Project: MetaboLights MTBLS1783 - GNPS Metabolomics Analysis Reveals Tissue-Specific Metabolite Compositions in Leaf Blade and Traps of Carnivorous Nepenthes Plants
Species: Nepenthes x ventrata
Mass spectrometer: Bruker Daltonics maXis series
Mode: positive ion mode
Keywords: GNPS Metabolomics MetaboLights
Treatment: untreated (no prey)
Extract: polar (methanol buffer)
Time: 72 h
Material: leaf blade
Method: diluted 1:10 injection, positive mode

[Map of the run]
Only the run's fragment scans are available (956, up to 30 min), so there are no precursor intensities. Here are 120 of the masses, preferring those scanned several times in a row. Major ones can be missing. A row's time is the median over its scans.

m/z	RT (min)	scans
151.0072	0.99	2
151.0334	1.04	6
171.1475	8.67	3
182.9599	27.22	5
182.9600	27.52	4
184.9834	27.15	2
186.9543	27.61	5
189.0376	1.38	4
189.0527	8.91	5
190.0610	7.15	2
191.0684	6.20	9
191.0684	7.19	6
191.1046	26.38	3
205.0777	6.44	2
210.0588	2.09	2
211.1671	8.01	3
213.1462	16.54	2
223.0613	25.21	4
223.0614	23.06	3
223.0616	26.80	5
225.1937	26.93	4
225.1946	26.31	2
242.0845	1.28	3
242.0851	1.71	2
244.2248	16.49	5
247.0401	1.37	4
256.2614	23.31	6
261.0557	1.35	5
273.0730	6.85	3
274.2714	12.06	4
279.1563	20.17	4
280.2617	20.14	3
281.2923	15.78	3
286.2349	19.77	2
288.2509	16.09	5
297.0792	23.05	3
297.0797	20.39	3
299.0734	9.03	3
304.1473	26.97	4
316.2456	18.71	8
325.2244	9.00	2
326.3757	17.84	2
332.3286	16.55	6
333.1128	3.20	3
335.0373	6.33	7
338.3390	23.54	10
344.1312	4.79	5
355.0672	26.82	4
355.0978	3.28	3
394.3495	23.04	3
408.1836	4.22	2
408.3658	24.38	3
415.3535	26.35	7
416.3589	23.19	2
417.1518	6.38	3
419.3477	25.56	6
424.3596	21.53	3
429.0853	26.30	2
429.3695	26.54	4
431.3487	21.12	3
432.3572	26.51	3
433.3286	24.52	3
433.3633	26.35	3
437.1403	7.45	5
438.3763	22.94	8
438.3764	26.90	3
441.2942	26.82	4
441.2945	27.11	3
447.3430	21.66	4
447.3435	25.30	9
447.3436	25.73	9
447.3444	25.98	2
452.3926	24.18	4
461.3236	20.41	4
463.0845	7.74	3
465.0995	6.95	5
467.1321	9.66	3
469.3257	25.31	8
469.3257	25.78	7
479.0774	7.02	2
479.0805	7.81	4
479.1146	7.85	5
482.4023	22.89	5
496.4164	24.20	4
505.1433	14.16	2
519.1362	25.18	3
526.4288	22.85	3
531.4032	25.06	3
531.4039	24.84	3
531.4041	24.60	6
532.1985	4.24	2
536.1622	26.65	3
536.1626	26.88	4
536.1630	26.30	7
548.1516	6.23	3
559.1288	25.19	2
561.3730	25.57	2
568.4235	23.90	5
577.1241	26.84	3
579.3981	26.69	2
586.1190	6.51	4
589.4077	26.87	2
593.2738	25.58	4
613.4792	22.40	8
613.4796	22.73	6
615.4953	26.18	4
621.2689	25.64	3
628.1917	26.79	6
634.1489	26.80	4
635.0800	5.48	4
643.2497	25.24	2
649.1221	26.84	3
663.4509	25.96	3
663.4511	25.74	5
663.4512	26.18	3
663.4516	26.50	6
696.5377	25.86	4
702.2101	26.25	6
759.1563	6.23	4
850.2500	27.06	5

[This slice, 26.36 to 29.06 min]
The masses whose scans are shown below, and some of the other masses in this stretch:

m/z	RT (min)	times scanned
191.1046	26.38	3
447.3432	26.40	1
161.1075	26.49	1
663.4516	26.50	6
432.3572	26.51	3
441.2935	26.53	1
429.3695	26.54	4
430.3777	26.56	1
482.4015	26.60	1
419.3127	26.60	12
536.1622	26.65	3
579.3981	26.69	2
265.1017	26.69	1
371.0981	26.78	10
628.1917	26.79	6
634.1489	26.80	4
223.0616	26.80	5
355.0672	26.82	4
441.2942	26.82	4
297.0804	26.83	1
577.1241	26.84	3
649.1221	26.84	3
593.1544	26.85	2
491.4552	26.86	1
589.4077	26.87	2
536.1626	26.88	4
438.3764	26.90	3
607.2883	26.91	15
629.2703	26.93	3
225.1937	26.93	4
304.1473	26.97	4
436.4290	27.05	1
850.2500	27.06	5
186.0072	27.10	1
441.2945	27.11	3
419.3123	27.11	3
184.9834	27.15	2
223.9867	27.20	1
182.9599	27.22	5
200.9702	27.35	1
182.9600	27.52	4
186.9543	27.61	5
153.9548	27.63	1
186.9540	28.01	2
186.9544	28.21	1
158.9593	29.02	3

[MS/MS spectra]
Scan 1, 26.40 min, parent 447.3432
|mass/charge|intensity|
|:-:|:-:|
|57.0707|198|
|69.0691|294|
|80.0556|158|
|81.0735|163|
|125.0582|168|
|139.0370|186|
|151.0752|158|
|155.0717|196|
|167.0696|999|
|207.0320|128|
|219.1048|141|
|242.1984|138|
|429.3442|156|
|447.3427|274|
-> The ion is C28H47O4+. A better scan would help confirm this.

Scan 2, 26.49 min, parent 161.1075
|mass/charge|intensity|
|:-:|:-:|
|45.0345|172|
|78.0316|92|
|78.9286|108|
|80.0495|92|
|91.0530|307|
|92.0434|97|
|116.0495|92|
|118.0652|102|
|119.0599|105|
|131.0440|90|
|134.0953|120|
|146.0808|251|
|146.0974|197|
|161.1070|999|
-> Ion formula probably C10H13N2+.

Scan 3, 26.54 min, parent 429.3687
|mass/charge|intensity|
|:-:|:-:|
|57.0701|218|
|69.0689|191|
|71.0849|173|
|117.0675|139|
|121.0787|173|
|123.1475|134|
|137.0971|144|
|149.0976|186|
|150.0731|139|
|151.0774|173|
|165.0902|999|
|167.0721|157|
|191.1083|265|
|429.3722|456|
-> Ion formula probably C29H49O2+. A better scan would help confirm this.

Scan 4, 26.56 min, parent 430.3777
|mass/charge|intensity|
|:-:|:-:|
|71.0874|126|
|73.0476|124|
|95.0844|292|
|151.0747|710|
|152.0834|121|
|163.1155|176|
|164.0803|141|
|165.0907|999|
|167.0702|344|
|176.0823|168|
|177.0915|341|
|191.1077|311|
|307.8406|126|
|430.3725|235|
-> Ion formula probably C29H49O2+. The selected precursor is its M+1 isotope peak. Estimated probability 0.59.

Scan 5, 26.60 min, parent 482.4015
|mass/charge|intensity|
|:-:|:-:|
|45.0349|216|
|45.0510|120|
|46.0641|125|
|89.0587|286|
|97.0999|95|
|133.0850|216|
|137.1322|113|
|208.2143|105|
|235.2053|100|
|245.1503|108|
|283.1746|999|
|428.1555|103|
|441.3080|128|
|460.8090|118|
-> Ion formula probably C25H56NO7+. The call may need more than this one scan. Estimated probability 0.64.
Peak formulas, by exact mass: 97.0999 C7H13+; 137.1322 C10H17+; 235.2053 C16H27O+; 283.1746 C12H27O7+
Structure candidates for C25H52O7 [M+NH4]+, most likely first: 0.14 CCCCCCCCCCCCCOCCOCCOCCOCCOCCOCCO; 0.05 CCCCCCCCCCCC(C)OCCOCCOCCOCCOCCOCCO (in silico); 0.81 none of these

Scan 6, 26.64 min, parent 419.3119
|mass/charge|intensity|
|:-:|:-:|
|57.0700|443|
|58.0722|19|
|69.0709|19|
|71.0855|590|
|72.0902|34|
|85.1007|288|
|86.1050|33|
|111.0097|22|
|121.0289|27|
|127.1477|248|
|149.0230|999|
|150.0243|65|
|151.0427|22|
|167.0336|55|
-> C26H42O4, seen as [M+H]+. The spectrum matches Diisononyl phthalate, CC(C)CCCCCCOC(=O)c1ccccc1C(=O)OCCCCCCC(C)C (MSI level 2). Isomers are not excluded. Belongs to Benzene and substituted derivatives.
Peak formulas, by exact mass: 57.0700 C4H9+; 71.0855 C5H11+; 85.1007 C6H13+; 121.0289 C7H5O2+; 149.0230 C8H5O3+

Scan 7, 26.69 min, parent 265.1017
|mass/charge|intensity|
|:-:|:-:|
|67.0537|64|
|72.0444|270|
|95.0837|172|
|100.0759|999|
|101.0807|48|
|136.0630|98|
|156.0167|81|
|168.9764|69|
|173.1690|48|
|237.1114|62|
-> By mass alone: 72.0444 C3H6NO+, 67.0537 C5H7+. Ranked ion formulas (unconfirmed): C9H17N2O7+, score 0.15. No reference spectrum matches.

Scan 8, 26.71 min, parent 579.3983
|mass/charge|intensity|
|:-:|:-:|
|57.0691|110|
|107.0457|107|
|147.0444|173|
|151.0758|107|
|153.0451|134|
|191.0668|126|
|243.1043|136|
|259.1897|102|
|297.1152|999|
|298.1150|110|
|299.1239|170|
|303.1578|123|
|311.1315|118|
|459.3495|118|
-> By mass alone: 57.0691 C4H9+. No confident formula. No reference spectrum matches.

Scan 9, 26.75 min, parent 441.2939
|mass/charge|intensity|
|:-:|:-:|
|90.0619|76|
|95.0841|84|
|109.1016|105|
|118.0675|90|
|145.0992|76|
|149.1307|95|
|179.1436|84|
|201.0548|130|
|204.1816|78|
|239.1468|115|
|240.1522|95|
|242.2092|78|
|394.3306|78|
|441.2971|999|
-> Ion formula probably C26H42NaO4+. A better scan would help confirm this.

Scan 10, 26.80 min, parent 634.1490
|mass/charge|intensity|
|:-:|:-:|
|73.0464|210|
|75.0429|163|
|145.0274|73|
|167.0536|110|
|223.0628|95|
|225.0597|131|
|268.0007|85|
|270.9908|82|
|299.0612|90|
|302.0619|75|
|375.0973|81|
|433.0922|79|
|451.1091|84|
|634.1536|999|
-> By mass alone: 75.0429 C3H7O2+. No confident formula. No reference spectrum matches.

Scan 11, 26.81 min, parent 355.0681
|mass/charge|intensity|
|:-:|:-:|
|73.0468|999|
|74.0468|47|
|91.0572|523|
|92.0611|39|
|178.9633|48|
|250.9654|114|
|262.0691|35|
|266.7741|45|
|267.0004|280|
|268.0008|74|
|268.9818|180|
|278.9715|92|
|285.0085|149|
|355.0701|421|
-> Reads as siloxane background ion. Estimated probability 0.95.

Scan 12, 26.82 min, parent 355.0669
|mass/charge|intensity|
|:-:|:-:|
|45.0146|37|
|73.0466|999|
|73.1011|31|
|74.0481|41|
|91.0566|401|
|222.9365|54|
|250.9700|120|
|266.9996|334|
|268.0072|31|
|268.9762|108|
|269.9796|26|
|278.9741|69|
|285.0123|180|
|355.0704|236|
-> Reads as siloxane background ion. Estimated probability 0.95.

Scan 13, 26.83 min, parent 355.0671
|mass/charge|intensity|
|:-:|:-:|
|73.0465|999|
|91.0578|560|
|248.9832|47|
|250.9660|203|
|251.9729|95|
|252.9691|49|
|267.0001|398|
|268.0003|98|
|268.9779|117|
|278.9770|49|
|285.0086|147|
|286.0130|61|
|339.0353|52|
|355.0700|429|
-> Reads as siloxane background ion. Estimated probability 0.95.

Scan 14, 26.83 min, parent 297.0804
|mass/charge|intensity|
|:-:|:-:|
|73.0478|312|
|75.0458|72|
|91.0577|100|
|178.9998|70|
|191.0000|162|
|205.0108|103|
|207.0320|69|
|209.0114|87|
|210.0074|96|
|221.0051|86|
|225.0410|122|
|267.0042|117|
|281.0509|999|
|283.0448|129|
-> Reads as siloxane background ion. Estimated probability 0.56.

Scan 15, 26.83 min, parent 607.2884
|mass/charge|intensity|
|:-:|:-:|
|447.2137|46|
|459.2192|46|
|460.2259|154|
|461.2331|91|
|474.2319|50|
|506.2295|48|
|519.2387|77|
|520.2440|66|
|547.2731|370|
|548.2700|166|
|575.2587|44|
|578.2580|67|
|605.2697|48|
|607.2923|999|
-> Ion formula probably C36H39N4O5+. A better scan would help confirm this. Estimated probability 0.76.
Peak formulas, by exact mass: 460.2259 C32H30NO2+; 461.2331 C30H29N4O+; 474.2319 C32H30N2O2+•; 506.2295 C33H32NO4+; 519.2387 C32H31N4O3+; 520.2440 C34H34NO4+; 547.2731 C34H35N4O3+; 548.2700 C35H36N2O4+•; 607.2923 C36H39N4O5+ (precursor)
Structure candidates for C36H38N4O5 [M+H]+, most likely first: 0.15 C=Cc1c(C)c2cc3nc(c4c5[nH]c(cc6nc(cc1[nH]2)C(C)=C6CC)c(C)c5=C(O)C4C(=O)OC)C(CCC(=O)OC)C=3C; 0.04 C=CC1=C(C)c2cc3nc(c4c5[nH]c(cc6[nH]c(cc1n2)c(C)c6CC)c(C)c5C(=O)OC(=O)C4)C(CCCOC(C)=O)C3C; 0.03 C=CC1=C(C)c2cc3[nH]c(cc4c(CCC(=O)O)c(C)c(cc5nc(cc1n2)C(C)=C5C=C)n4CCO)c(CCC(=O)O)c3C; 0.78 none of these

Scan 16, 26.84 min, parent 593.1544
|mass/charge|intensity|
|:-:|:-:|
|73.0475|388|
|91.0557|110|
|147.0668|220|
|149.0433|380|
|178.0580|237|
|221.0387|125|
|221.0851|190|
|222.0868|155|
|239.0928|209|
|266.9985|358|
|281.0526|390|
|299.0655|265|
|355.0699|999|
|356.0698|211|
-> No confident formula. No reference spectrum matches.

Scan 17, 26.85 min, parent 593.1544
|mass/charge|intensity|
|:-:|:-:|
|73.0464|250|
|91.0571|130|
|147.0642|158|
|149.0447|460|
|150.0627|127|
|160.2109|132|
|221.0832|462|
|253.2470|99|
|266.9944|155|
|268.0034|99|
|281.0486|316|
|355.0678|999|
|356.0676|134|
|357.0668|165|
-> No confident formula. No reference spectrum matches.

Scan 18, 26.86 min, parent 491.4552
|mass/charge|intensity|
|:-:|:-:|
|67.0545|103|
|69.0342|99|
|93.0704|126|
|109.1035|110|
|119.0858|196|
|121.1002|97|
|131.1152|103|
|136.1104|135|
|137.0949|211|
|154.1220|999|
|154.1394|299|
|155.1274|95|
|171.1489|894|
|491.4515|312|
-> Ion C31H59N2O2+; neutral C31H58N2O2, RDBE 4; structure open.
Peak formulas, by exact mass: 67.0545 C5H7+; 69.0342 C4H5O+; 93.0704 C7H9+; 119.0858 C9H11+; 121.1002 C9H13+; 137.0949 C9H13O+; 154.1220 C9H16NO+; 171.1489 C9H19N2O+; 491.4515 C31H59N2O2+ (precursor)

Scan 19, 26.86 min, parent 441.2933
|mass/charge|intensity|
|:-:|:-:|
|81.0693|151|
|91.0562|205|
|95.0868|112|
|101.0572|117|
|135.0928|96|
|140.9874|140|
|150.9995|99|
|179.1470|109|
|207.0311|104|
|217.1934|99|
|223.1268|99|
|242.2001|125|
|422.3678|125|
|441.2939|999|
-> Ion formula probably C26H42NaO4+. A better scan would help confirm this.

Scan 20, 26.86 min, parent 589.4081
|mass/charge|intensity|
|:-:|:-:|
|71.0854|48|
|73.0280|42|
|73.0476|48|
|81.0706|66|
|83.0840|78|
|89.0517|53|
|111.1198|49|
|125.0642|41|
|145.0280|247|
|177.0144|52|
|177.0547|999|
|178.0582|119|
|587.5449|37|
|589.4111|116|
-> Ion formula probably C35H57O7+. A better scan would help confirm this. Estimated probability 0.81.
Peak formulas, by exact mass: 71.0854 C5H11+; 73.0280 C3H5O2+; 81.0706 C6H9+; 145.0280 C9H5O2+; 177.0547 C10H9O3+; 589.4111 C35H57O7+ (precursor)

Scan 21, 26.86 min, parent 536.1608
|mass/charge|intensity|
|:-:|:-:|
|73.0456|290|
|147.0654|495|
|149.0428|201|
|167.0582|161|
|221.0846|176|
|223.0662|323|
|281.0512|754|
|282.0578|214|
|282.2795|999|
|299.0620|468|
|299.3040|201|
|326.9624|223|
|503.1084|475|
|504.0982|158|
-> No confident formula. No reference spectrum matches.

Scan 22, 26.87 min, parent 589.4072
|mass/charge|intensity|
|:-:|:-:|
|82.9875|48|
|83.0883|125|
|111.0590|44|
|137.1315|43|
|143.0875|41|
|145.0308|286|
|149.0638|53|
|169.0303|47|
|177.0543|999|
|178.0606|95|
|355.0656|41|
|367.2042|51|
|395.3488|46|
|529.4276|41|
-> Ion formula probably C35H57O7+. A better scan would help confirm this. Estimated probability 0.79.
Peak formulas, by exact mass: 137.1315 C10H17+; 177.0543 C10H9O3+; 395.3488 C25H47O3+

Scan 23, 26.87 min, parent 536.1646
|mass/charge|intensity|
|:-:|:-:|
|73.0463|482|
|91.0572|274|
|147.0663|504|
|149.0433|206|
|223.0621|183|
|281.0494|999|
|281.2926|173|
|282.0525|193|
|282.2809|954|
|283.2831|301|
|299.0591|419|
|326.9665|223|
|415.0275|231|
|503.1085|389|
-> No confident formula. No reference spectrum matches.

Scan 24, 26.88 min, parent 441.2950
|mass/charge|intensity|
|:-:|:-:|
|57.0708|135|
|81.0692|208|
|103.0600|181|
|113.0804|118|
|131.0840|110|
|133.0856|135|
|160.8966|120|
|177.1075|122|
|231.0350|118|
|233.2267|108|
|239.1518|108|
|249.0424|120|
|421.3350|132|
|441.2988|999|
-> [M+Na]+ of C26H42O4; best candidate, uncertain: Maxacalcitol, C=C1C(=CC=C2CCCC3(C)C2CCC3C(C)OCCC(C)(C)O)CC(O)CC1O.

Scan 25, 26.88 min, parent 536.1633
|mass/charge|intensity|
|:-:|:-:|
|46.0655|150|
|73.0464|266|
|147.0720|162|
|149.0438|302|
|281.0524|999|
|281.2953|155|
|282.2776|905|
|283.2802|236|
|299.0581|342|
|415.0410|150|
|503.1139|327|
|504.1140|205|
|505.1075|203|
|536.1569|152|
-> By mass alone: 46.0655 C2H8N+. No confident formula. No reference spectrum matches.

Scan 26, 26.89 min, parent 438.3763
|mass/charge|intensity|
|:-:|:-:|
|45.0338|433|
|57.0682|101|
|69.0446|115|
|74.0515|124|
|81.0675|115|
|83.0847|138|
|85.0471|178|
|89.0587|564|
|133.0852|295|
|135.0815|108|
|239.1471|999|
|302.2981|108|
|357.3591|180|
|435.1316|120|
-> Ion formula probably C23H52NO6+. Estimated probability 0.55.
Peak formulas, by exact mass: 45.0338 C2H5O+; 83.0847 C6H11+; 239.1471 C10H23O6+; 302.2981 C22H38+•
Structure candidates for C23H48O6 [M+NH4]+, most likely first: 0.39 2-[2-[2-[2-(2-tridecoxyethoxy)ethoxy]ethoxy]ethoxy]ethanol, CCCCCCCCCCCCCOCCOCCOCCOCCOCCO; 0.61 none of these

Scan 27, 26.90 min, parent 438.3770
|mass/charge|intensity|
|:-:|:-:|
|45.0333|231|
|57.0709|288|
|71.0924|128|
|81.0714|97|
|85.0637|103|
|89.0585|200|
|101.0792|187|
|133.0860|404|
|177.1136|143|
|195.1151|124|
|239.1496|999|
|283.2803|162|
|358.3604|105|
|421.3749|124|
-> Ion formula probably C23H52NO6+. A better scan would help confirm this. Estimated probability 0.73.
Peak formulas, by exact mass: 45.0333 C2H5O+; 57.0709 C4H9+; 85.0637 C5H9O+; 239.1496 C10H23O6+
Structure candidates for C23H48O6 [M+NH4]+, most likely first: 0.24 2-[2-[2-[2-(2-tridecoxyethoxy)ethoxy]ethoxy]ethoxy]ethanol, CCCCCCCCCCCCCOCCOCCOCCOCCOCCO; 0.03 CCCCCCCCCC(CCC)OCCOCCOCCOCCOCCO; 0.73 none of these

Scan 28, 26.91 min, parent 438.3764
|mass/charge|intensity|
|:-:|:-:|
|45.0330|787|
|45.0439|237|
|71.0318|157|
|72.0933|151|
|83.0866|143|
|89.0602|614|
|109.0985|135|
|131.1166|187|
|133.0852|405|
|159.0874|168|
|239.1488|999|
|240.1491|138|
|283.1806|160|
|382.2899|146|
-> Ion formula probably C23H52NO6+. A better scan would help confirm this. Estimated probability 0.73.
Peak formulas, by exact mass: 45.0330 C2H5O+; 83.0866 C6H11+; 239.1488 C10H23O6+
Structure candidates for C23H48O6 [M+NH4]+, most likely first: 0.24 2-[2-[2-[2-(2-tridecoxyethoxy)ethoxy]ethoxy]ethoxy]ethanol, CCCCCCCCCCCCCOCCOCCOCCOCCOCCO; 0.03 CCCCCCCCCC(CCC)OCCOCCOCCOCCOCCO; 0.73 none of these

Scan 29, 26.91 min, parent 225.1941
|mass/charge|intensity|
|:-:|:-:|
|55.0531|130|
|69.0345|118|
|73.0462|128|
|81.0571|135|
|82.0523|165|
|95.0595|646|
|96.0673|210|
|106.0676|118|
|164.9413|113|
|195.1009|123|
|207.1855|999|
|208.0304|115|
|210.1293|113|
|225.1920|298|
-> Likely formula C13H24N2O ([M+H]+, ion C13H25N2O+). A better scan would help confirm this. Estimated probability 0.73.
Peak formulas, by exact mass: 55.0531 C4H7+; 69.0345 C4H5O+; 95.0595 C5H7N2+; 207.1855 C13H23N2+

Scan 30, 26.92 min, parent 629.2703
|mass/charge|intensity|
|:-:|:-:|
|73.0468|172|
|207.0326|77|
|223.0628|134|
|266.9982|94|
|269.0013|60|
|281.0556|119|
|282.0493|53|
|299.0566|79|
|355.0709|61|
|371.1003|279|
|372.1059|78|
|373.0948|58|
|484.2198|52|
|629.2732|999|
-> Ion formula probably C36H38N4NaO5+. Another ion of the same compound would help confirm this. Estimated probability 0.57.
Peak formulas, by exact mass: 223.0628 C14H9NO2+•; 629.2732 C36H38N4NaO5+ (precursor)

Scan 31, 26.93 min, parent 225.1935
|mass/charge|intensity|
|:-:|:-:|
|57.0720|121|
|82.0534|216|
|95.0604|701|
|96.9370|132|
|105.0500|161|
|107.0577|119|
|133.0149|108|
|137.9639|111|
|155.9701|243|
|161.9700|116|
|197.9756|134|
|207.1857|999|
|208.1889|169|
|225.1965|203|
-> Likely formula C13H24N2O ([M+H]+, ion C13H25N2O+). A better scan would help confirm this. Estimated probability 0.75.
Peak formulas, by exact mass: 95.0604 C5H7N2+; 207.1857 C13H23N2+; 225.1965 C13H25N2O+ (precursor)

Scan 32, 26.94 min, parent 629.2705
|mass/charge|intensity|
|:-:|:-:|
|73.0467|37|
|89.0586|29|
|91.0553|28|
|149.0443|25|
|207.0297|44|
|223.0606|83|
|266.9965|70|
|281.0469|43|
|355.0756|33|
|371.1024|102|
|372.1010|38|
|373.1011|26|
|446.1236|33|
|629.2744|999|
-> By mass alone: 91.0553 C7H7+, 89.0586 C4H9O2+. Possible markers: 91.0553 (benzyl or tropylium), 89.0586 (polyethylene glycol unit). No confident formula. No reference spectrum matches.

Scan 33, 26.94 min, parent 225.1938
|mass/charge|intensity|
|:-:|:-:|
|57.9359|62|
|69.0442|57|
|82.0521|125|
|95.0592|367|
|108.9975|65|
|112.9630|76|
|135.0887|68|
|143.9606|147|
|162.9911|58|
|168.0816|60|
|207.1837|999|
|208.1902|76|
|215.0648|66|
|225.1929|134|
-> Likely formula C13H24N2O ([M+H]+, ion C13H25N2O+). A better scan would help confirm this. Estimated probability 0.76.
Peak formulas, by exact mass: 69.0442 C3H5N2+; 95.0592 C5H7N2+; 207.1837 C13H23N2+

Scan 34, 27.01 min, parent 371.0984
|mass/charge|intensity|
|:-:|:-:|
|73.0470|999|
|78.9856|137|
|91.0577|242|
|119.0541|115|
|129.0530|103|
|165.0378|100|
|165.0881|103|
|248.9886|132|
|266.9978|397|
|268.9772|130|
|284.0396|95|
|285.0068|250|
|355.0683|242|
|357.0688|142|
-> No confident formula. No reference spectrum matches.

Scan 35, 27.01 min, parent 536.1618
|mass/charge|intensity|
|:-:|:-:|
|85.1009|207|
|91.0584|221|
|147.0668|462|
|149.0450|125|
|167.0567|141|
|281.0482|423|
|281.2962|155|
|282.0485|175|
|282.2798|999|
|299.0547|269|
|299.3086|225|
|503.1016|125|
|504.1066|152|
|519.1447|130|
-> Reads as siloxane background ion. A better scan would help confirm this. Estimated probability 0.91.

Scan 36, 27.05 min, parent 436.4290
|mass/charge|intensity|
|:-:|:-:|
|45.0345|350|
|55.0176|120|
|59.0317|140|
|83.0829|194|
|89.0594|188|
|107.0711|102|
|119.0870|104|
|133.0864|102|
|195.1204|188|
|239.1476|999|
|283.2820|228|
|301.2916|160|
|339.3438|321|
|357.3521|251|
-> By mass alone: 89.0594 C4H9O2+, 55.0176 C3H3O+, 45.0345 C2H5O+. Possible markers: 89.0594 (polyethylene glycol unit). No confident formula. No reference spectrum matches.

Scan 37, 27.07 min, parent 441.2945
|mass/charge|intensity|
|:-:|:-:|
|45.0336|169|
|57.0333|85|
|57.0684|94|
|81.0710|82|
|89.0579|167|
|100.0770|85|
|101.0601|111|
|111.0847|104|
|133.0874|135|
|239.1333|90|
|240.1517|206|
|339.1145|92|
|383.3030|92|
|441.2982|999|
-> Ion formula probably C26H42NaO4+. A better scan would help confirm this.

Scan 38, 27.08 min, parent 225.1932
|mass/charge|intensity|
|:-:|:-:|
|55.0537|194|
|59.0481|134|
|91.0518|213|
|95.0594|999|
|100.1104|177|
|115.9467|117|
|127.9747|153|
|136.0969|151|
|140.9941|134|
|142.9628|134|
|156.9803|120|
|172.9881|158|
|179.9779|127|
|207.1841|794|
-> Mass differences fit H2O to 207.1841. By mass alone: 136.0969 C5H14NO3+, 59.0481 C3H7O+. No confident formula. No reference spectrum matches.

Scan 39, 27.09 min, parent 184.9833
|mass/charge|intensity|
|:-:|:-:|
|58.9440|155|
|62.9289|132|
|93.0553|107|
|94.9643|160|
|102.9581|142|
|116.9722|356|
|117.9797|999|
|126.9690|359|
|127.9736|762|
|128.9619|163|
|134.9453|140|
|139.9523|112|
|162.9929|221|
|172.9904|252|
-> Reads as inorganic or metal-containing ion. A better scan would help confirm this. Estimated probability 0.63.

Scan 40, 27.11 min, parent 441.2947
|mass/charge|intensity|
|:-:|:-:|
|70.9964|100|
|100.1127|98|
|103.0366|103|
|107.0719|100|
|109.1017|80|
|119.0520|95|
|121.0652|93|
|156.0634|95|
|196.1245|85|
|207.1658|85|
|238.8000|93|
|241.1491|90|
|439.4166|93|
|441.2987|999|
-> Ion formula probably C26H42NaO4+. A better scan would help confirm this.

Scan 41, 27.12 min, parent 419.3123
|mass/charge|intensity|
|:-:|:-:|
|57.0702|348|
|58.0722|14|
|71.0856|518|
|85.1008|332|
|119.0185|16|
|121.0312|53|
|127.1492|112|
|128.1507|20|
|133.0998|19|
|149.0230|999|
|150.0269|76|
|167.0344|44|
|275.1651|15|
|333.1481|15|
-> [M+H]+, C26H42O4, CC(C)CCCCCCOC(=O)c1ccccc1C(=O)OCCCCCCC(C)C, Diisononyl phthalate [level 2] The spectrum does not separate it from Maxacalcitol (C=C1C(=CC=C2CCCC3(C)C2CCC3C(C)OCCC(C)(C)O)CC(O)CC1O). Class: Benzenoids / Benzene and substituted derivatives.
Peak formulas, by exact mass: 57.0702 C4H9+; 71.0856 C5H11+; 85.1008 C6H13+; 149.0230 C8H5O3+

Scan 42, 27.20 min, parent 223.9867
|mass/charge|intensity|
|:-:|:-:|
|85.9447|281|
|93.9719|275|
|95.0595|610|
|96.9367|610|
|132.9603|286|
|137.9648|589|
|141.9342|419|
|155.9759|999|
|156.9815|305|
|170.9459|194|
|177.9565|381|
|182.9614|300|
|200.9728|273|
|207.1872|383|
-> Reads as inorganic or metal-containing ion. A better scan would help confirm this. Estimated probability 0.77.

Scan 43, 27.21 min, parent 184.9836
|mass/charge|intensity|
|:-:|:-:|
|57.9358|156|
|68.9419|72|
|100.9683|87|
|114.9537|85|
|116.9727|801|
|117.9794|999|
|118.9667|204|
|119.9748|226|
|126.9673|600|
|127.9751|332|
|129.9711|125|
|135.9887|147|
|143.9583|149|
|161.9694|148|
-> Reads as inorganic or metal-containing ion. Estimated probability 0.80.

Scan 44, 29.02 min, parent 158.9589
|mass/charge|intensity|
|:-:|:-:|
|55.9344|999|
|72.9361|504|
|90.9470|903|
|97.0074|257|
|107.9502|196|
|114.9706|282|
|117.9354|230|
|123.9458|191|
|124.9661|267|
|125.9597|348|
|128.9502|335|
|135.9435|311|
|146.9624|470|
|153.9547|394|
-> Reads as inorganic or metal-containing ion. Estimated probability 0.80.

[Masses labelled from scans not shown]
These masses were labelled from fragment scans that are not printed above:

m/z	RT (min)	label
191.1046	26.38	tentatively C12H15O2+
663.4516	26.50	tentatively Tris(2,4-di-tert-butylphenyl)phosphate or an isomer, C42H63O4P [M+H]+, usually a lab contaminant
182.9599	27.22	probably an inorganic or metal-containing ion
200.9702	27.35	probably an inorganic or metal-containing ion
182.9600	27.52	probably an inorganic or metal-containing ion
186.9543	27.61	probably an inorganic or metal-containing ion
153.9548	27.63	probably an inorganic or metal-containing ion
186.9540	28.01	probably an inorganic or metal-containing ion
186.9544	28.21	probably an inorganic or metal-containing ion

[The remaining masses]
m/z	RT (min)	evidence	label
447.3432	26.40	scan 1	probably C28H47O4+
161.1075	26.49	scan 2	tentatively C10H13N2+
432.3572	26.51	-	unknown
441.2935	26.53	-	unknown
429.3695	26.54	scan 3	tentatively C29H49O2+
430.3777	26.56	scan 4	perhaps an isotope peak of C29H49O2+
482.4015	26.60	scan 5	tentatively C25H56NO7+
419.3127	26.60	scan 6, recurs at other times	putatively Diisononyl phthalate or an isomer, C26H42O4 [M+H]+, usually a lab contaminant (perhaps background, or a peak's tail)
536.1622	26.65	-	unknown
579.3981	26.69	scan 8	unknown
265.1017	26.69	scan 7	unknown
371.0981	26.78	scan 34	unknown
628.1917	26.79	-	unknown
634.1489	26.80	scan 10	unknown
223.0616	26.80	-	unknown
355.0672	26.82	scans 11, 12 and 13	probably a siloxane background ion
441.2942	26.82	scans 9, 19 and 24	tentatively Maxacalcitol, C26H42O4 [M+Na]+
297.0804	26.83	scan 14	probably a siloxane background ion
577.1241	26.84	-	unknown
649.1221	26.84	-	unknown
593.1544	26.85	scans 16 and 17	unknown
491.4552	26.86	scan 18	C31H59N2O2+
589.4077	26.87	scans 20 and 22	tentatively C35H57O7+
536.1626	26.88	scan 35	probably a siloxane background ion
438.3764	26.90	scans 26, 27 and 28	tentatively C23H52NO6+
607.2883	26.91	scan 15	tentatively C36H39N4O5+
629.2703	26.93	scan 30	tentatively C36H38N4NaO5+
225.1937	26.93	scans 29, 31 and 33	probably C13H24N2O [M+H]+
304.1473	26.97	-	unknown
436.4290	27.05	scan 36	unknown
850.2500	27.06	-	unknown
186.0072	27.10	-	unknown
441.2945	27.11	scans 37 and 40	tentatively C26H42NaO4+
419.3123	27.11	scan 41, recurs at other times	putatively Diisononyl phthalate or an isomer, C26H42O4 [M+H]+, usually a lab contaminant (perhaps background, or a peak's tail)
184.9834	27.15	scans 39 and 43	probably an inorganic or metal-containing ion
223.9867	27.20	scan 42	probably an inorganic or metal-containing ion
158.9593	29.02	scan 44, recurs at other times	probably an inorganic or metal-containing ion (perhaps background, or a peak's tail)